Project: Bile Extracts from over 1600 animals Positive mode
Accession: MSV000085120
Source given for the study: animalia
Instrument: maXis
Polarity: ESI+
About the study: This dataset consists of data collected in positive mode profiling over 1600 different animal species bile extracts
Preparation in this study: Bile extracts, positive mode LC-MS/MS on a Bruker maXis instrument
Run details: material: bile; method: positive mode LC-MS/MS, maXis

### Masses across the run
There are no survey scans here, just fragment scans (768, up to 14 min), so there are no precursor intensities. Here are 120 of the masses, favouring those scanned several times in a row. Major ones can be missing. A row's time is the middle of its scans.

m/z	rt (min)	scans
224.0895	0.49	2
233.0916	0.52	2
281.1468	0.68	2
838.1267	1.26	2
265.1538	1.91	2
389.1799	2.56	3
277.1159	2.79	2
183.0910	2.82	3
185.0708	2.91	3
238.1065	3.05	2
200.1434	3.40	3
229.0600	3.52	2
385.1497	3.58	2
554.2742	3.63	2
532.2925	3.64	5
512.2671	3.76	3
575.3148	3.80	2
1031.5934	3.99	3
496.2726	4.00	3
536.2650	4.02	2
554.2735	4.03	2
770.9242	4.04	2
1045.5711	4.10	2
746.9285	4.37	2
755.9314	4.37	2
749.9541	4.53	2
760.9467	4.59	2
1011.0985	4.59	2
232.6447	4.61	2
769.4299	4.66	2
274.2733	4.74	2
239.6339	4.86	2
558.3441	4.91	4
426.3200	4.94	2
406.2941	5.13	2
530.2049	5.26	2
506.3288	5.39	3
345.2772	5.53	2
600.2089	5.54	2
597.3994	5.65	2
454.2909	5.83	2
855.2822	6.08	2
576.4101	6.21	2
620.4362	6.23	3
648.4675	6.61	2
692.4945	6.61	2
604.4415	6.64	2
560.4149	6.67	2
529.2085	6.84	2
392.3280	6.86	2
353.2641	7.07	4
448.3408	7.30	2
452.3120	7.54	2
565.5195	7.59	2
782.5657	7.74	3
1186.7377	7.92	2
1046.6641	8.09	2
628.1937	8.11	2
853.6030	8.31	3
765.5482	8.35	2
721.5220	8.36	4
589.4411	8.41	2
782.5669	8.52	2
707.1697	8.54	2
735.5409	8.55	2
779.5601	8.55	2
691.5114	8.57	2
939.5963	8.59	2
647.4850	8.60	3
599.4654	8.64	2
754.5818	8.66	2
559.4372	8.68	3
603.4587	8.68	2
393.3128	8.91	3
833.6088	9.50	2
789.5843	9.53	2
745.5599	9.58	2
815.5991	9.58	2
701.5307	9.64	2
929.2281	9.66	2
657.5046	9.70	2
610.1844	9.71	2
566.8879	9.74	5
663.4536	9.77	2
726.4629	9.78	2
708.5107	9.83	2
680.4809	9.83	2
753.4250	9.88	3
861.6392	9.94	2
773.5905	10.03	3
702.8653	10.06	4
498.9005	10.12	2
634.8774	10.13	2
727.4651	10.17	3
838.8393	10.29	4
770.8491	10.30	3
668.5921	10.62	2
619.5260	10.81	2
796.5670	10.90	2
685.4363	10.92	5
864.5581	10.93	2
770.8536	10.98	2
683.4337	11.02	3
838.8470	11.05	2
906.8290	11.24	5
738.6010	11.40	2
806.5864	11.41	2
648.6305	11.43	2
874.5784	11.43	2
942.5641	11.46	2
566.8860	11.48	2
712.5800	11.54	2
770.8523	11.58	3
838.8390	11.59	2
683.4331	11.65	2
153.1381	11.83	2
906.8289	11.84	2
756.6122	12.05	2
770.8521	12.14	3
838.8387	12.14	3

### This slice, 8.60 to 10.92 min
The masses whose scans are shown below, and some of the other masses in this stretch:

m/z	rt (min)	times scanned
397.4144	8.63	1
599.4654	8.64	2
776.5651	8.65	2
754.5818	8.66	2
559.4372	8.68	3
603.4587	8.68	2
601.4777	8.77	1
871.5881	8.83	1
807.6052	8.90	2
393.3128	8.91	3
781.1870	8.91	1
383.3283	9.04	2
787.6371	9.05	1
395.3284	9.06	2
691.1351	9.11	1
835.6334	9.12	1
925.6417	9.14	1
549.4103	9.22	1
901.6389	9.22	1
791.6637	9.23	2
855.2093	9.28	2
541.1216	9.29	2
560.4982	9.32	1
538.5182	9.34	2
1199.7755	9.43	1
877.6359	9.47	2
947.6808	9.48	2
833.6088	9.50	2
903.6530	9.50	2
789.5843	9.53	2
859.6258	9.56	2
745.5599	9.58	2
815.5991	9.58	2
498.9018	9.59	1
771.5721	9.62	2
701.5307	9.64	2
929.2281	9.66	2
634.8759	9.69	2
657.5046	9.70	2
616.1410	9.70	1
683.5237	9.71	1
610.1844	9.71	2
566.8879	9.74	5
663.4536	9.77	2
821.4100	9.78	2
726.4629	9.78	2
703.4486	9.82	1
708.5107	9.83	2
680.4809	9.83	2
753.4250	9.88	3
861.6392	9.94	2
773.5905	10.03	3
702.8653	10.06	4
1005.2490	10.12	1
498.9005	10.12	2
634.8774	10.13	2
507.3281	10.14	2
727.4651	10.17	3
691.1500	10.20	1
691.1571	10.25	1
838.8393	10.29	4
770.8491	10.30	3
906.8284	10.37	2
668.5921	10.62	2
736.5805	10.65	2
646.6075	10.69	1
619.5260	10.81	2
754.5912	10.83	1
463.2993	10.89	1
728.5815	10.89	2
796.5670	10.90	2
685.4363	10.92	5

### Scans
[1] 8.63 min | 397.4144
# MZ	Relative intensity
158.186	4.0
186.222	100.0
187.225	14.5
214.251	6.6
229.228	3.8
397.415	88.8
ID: Tentatively 1,3-didodecylurea, CCCCCCCCCCCCNC(=O)NCCCCCCCCCCCC or a related isomer (C25H52N2O, [M+H]+). Estimated probability 0.67. Likely class: Organic carbonic acids and derivatives.
Assigned peaks:
- m/z 186.222 C12H28N+
- m/z 214.251 C14H32N+
- m/z 397.415 C25H53N2O+ (precursor)

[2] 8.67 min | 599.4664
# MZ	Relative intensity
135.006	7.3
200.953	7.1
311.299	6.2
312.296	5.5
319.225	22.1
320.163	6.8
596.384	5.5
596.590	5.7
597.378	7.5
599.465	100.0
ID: Best ion formula, uncertain: C38H63O5+.

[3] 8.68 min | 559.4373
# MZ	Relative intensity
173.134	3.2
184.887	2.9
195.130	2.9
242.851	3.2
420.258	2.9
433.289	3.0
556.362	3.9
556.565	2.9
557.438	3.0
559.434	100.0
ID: Best ion formula, uncertain: C33H60NaO5+. This scan alone may not settle the call.

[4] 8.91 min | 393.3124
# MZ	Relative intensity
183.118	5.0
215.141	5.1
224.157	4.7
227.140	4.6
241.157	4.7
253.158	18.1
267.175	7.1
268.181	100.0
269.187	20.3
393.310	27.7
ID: Ranked ion formulas (unconfirmed): C28H41O+, score 0.40.

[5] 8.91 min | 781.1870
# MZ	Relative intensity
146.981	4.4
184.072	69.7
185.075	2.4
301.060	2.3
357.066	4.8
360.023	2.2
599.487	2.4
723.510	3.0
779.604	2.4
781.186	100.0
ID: Reads as siloxane background ion. This scan alone may not settle the call. Estimated probability 0.93.

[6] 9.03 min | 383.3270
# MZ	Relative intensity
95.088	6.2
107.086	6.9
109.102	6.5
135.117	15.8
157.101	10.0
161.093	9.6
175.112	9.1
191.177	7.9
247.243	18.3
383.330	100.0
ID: Tentatively CC(C)CCCC(C)C1CCC2C3=CC=C4CC(=O)CCC4(C)C3CCC21C (C27H42O, [M+H]+). Estimated probability 0.62.
Possible structures for C27H42O [M+H]+ (probability):
- CC(C)CCCC(C)C1CCC2C3=CC=C4CC(=O)CCC4(C)C3CCC21C 62%
- 3,5-cholestadien-7-one, CC(C)CCCC(C)C1CCC2C3C(=O)C=C4C=CCCC4(C)C3CCC12C 10%
- other 28%
Assigned peaks:
- m/z 107.086 C8H11+
- m/z 109.102 C8H13+
- m/z 135.117 C10H15+
- m/z 157.101 C12H13+
- m/z 175.112 C12H15O+
- m/z 191.177 C14H23+
- m/z 247.243 C18H31+
- m/z 383.330 C27H43O+ (precursor)

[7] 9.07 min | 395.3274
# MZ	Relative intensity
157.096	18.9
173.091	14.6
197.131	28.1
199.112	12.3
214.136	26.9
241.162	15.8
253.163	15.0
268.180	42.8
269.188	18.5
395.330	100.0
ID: Ion C28H43O+, likely [M+H]+ of C28H42O; structure open. Estimated probability 0.72.
Possible structures for C28H42O [M+H]+ (probability):
- CC(C)C(C)CCC(C)C1CCC2=C3C=CC4=CC(=O)CCC4(C)C3CCC21C 20%
- Cc1c2c(cc3c1CCC1(C)C3CCC1C(C)CCC(C)C(C)C)CCC(=O)C2 17%
- other 63%
Assigned peaks:
- m/z 197.131 C15H17+
- m/z 199.112 C14H15O+
- m/z 269.188 C19H25O+
- m/z 395.330 C28H43O+ (precursor)

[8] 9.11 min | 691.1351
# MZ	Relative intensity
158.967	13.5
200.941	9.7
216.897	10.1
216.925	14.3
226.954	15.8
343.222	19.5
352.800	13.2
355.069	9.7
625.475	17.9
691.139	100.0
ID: Reads as inorganic or metal-containing ion. This scan alone may not settle the call. Estimated probability 0.75.

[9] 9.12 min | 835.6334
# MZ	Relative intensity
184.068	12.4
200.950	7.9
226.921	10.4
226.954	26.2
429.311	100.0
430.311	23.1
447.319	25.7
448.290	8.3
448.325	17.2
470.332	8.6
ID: Best ion formula, uncertain: C48H88N2O7P+. Another ion of the same compound would help confirm this. Estimated probability 0.64.

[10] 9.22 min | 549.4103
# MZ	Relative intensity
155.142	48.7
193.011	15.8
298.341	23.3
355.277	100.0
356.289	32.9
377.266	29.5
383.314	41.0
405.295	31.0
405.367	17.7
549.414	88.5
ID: Composition C31H58NaO6+; not identified further. Estimated probability 0.99. Likely class: Glycerolipids.
Assigned peaks:
- m/z 155.142 C10H19O+
- m/z 377.266 C21H38NaO4+
- m/z 405.295 C23H42NaO4+
- m/z 549.414 C31H58NaO6+ (precursor)

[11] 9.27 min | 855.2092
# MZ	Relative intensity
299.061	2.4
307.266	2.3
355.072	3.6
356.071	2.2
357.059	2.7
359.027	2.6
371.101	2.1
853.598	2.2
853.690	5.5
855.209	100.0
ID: Best ion formula, uncertain: C42H40NaO18+. This scan alone may not settle the call. Estimated probability 0.78.
Assigned peaks:
- m/z 299.061 C9H15O11+
- m/z 371.101 C25H16NaO2+
- m/z 855.209 C42H40NaO18+ (precursor)

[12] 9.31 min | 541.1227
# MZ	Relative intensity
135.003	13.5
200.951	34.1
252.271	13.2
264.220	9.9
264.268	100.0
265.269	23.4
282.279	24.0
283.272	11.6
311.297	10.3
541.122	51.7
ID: Reads as siloxane background ion. This scan alone may not settle the call. Estimated probability 0.86.

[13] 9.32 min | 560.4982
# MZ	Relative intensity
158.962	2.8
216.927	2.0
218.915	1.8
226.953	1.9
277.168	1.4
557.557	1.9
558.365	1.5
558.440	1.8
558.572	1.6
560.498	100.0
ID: Reads as inorganic or metal-containing ion. This scan alone may not settle the call. Estimated probability 0.75.

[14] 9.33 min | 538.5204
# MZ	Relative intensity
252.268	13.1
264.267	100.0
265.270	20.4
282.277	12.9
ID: Level 3: Cer 18:1;O2/16:0 | C34H67NO3 | [M+H]+.
Assigned peaks:
- m/z 252.268 C17H34N+
- m/z 264.267 C18H34N+
- m/z 282.277 C18H36NO+

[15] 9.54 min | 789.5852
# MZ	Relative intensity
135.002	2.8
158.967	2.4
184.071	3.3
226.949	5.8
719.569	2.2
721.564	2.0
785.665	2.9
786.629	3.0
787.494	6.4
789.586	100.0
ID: Best ion formula, uncertain: C46H82N2O6P+. This scan alone may not settle the call.

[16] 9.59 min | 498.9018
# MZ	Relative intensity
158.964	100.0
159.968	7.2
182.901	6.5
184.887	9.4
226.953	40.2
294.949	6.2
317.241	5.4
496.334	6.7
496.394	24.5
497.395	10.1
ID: Reads as salt cluster ion. This scan alone may not settle the call. Estimated probability 0.75.

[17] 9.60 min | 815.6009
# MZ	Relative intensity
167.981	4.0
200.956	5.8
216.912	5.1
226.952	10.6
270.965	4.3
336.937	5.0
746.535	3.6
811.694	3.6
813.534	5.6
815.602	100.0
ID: Best ion formula, uncertain: C48H84N2O6P+. This scan alone may not settle the call.

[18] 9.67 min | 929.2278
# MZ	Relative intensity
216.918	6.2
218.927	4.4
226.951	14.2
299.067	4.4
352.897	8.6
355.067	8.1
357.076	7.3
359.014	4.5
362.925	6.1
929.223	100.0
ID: Reads as siloxane background ion. This scan alone may not settle the call. Estimated probability 0.93.

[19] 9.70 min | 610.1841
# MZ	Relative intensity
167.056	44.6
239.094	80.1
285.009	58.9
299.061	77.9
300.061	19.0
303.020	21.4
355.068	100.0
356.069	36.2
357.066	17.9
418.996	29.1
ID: Reads as siloxane background ion. Estimated probability 0.95.

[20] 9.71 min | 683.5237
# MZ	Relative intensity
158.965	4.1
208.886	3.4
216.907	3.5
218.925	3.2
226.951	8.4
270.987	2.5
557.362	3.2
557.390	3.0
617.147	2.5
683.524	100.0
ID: Best ion formula, uncertain: C41H72NaO6+. Another ion of the same compound would help confirm this.

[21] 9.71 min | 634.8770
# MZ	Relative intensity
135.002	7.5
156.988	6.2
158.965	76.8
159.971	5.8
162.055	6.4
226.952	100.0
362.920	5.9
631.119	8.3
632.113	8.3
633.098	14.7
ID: Reads as salt cluster ion. This scan alone may not settle the call. Estimated probability 0.78.

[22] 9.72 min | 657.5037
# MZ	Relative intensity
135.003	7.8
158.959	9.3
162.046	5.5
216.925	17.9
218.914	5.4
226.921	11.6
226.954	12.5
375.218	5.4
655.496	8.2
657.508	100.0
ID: Best ion formula, uncertain: C39H70NaO6+. This scan alone may not settle the call.

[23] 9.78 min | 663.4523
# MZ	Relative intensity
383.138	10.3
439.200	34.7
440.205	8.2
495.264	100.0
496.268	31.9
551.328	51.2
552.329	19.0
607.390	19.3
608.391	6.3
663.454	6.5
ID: Level 2: Tris(2,4-di-tert-butylphenyl)phosphate | C42H63O4P | [M+H]+ | CC(C)(C)c1ccc(OP(=O)(Oc2ccc(C(C)(C)C)cc2C(C)(C)C)Oc2ccc(C(C)(C)C)cc2C(C)(C)C)c(C(C)(C)C)c1. Class: Organic acids and derivatives / Organic phosphoric acids and derivatives.
Assigned peaks:
- m/z 383.138 C22H24O4P+
- m/z 439.200 C26H32O4P+
- m/z 495.264 C30H40O4P+
- m/z 551.328 C34H48O4P+
- m/z 607.390 C38H56O4P+
- m/z 663.454 C42H64O4P+ (precursor)

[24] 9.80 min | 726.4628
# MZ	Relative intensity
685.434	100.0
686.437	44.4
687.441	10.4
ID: Ranked ion formulas (unconfirmed): C35H68NO14+, score 0.11.

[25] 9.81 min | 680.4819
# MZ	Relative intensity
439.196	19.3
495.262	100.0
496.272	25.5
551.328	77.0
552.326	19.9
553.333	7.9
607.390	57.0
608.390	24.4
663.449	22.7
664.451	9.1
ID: Comes out with scan 23, and the two masses fit one molecule, C42H63O4P, as [M+H]+ there and [M+NH4]+ here. Likely Tris(2,4-di-tert-butylphenyl)phosphate, CC(C)(C)c1ccc(OP(=O)(Oc2ccc(C(C)(C)C)cc2C(C)(C)C)Oc2ccc(C(C)(C)C)cc2C(C)(C)C)c(C(C)(C)C)c1 (C42H63O4P, [M+NH4]+). Estimated probability 0.79. Likely class: Organic phosphoric acids and derivatives.
Possible structures for C42H63O4P [M+NH4]+ (probability):
- Tris(2,4-di-tert-butylphenyl)phosphate, CC(C)(C)c1ccc(OP(=O)(Oc2ccc(C(C)(C)C)cc2C(C)(C)C)Oc2ccc(C(C)(C)C)cc2C(C)(C)C)c(C(C)(C)C)c1 79%
- other 21%
Assigned peaks:
- m/z 495.262 C30H40O4P+
- m/z 551.328 C34H48O4P+
- m/z 552.326 C33H47NO4P+
- m/z 607.390 C38H56O4P+
- m/z 663.449 C42H64O4P+

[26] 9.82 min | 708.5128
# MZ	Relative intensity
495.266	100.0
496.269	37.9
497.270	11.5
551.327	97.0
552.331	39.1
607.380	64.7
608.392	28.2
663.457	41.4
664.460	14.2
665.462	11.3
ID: Neutral losses: C2H7N to 663.457. Ranked ion formulas (unconfirmed): C37H75NO9P+, score 0.16.

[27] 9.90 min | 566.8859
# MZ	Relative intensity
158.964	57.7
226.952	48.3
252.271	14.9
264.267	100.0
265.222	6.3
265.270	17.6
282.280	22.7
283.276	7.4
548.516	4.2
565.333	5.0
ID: Reads as salt cluster ion. This scan alone may not settle the call. Estimated probability 0.63.

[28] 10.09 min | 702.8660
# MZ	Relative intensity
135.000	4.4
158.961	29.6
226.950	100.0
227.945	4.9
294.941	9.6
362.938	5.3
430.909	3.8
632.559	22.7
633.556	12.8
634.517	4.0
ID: Reads as salt cluster ion. Estimated probability 0.64.

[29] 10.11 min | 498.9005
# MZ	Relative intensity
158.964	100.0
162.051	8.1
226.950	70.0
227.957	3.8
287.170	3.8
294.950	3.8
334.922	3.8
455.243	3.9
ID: Reads as salt cluster ion. Estimated probability 0.80.

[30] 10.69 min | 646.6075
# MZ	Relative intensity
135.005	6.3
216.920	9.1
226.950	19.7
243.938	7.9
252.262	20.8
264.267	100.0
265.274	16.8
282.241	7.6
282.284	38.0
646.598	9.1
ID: Ion C42H80NO3+, likely [M+H]+ of C42H79NO3; structure open. Estimated probability 0.91. Likely class: Sphingolipids. This scan alone may not settle the call.
Assigned peaks:
- m/z 264.267 C18H34N+
- m/z 282.241 C17H32NO2+

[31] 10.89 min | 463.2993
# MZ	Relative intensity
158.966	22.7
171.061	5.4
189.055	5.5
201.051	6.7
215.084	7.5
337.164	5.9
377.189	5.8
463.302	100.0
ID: Ranked ion formulas (unconfirmed): C24H48O4PS+, score 0.08.

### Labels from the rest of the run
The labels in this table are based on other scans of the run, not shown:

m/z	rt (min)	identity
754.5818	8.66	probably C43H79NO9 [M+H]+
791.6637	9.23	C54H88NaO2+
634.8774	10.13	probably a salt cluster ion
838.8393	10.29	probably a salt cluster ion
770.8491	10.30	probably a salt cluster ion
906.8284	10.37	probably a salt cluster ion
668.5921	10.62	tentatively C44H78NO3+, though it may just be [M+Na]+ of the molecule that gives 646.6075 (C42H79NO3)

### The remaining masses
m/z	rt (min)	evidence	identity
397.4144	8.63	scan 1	tentatively 1,3-didodecylurea or an isomer, C25H52N2O [M+H]+, usually a lab contaminant
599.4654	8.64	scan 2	tentatively C38H63O5+
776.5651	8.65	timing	probably [M+Na]+ of the molecule that gives 754.5818 (C43H79NO9)
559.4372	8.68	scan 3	tentatively C33H60NaO5+
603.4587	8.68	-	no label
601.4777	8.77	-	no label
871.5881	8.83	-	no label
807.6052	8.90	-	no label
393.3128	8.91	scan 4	no label
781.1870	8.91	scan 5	probably a siloxane background ion
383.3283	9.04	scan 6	tentatively CC(C)CCCC(C)C1CCC2C3=CC=C4CC(=O)CCC4(C)C3CCC21C, C27H42O [M+H]+
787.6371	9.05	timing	probably [2M+Na]+ of the molecule that gives 383.3283 (C27H42O)
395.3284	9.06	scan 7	probably C28H42O [M+H]+
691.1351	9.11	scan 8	probably an inorganic or metal-containing ion
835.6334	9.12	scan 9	tentatively C48H88N2O7P+
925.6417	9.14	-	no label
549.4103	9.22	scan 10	C31H58NaO6+
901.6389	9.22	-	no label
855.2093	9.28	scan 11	tentatively C42H40NaO18+
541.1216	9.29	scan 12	probably a siloxane background ion
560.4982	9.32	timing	probably [M+Na]+ of the molecule that gives 538.5182 (Cer 18:1;O2/16:0)
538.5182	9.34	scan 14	Cer 18:1;O2/16:0, C34H67NO3 [M+H]+
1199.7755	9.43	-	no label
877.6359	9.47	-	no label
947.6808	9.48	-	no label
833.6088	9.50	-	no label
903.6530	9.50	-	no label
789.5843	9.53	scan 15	tentatively C46H82N2O6P+
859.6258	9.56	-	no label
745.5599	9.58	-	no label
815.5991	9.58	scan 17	tentatively C48H84N2O6P+
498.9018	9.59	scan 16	probably a salt cluster ion
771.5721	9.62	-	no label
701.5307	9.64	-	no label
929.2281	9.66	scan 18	probably a siloxane background ion
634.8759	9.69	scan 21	probably a salt cluster ion
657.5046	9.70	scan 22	tentatively C39H70NaO6+
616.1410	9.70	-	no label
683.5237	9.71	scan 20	tentatively C41H72NaO6+
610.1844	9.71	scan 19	probably a siloxane background ion
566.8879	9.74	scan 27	probably a salt cluster ion
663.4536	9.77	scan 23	putatively Tris(2,4-di-tert-butylphenyl)phosphate, C42H63O4P [M+H]+, usually a lab contaminant
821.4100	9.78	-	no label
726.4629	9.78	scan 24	no label
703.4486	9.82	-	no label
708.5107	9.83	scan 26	no label
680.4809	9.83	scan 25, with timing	probably [M+NH4]+ of the molecule that gives 663.4536 (putatively Tris(2,4-di-tert-butylphenyl)phosphate), usually a lab contaminant
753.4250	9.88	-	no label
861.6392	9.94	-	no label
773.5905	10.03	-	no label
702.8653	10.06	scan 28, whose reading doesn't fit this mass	no label
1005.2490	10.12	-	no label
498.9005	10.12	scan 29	probably a salt cluster ion
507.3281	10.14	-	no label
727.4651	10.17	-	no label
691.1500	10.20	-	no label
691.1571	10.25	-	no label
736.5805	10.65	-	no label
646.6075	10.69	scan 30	probably C42H79NO3 [M+H]+
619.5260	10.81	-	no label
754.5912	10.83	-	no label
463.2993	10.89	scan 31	no label
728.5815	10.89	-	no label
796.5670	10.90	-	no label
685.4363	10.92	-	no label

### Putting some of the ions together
- At 8.66 min, 2 masses probably come from one molecule, C43H79NO9: 754.5818 [M+H]+ and 776.5651 [M+Na]+.
- At 9.04 min, 2 masses probably come from one molecule, tentatively CC(C)CCCC(C)C1CCC2C3=CC=C4CC(=O)CCC4(C)C3CCC21C (C27H42O): 383.3283 [M+H]+ and 787.6371 [2M+Na]+.
- At 9.34 min, 2 masses probably come from one molecule, Cer 18:1;O2/16:0 (C34H67NO3): 538.5182 [M+H]+ and 560.4982 [M+Na]+.
- At 9.77 min, 2 masses probably come from one molecule, putatively Tris(2,4-di-tert-butylphenyl)phosphate (C42H63O4P), usually a lab contaminant: 663.4536 [M+H]+ and 680.4809 [M+NH4]+.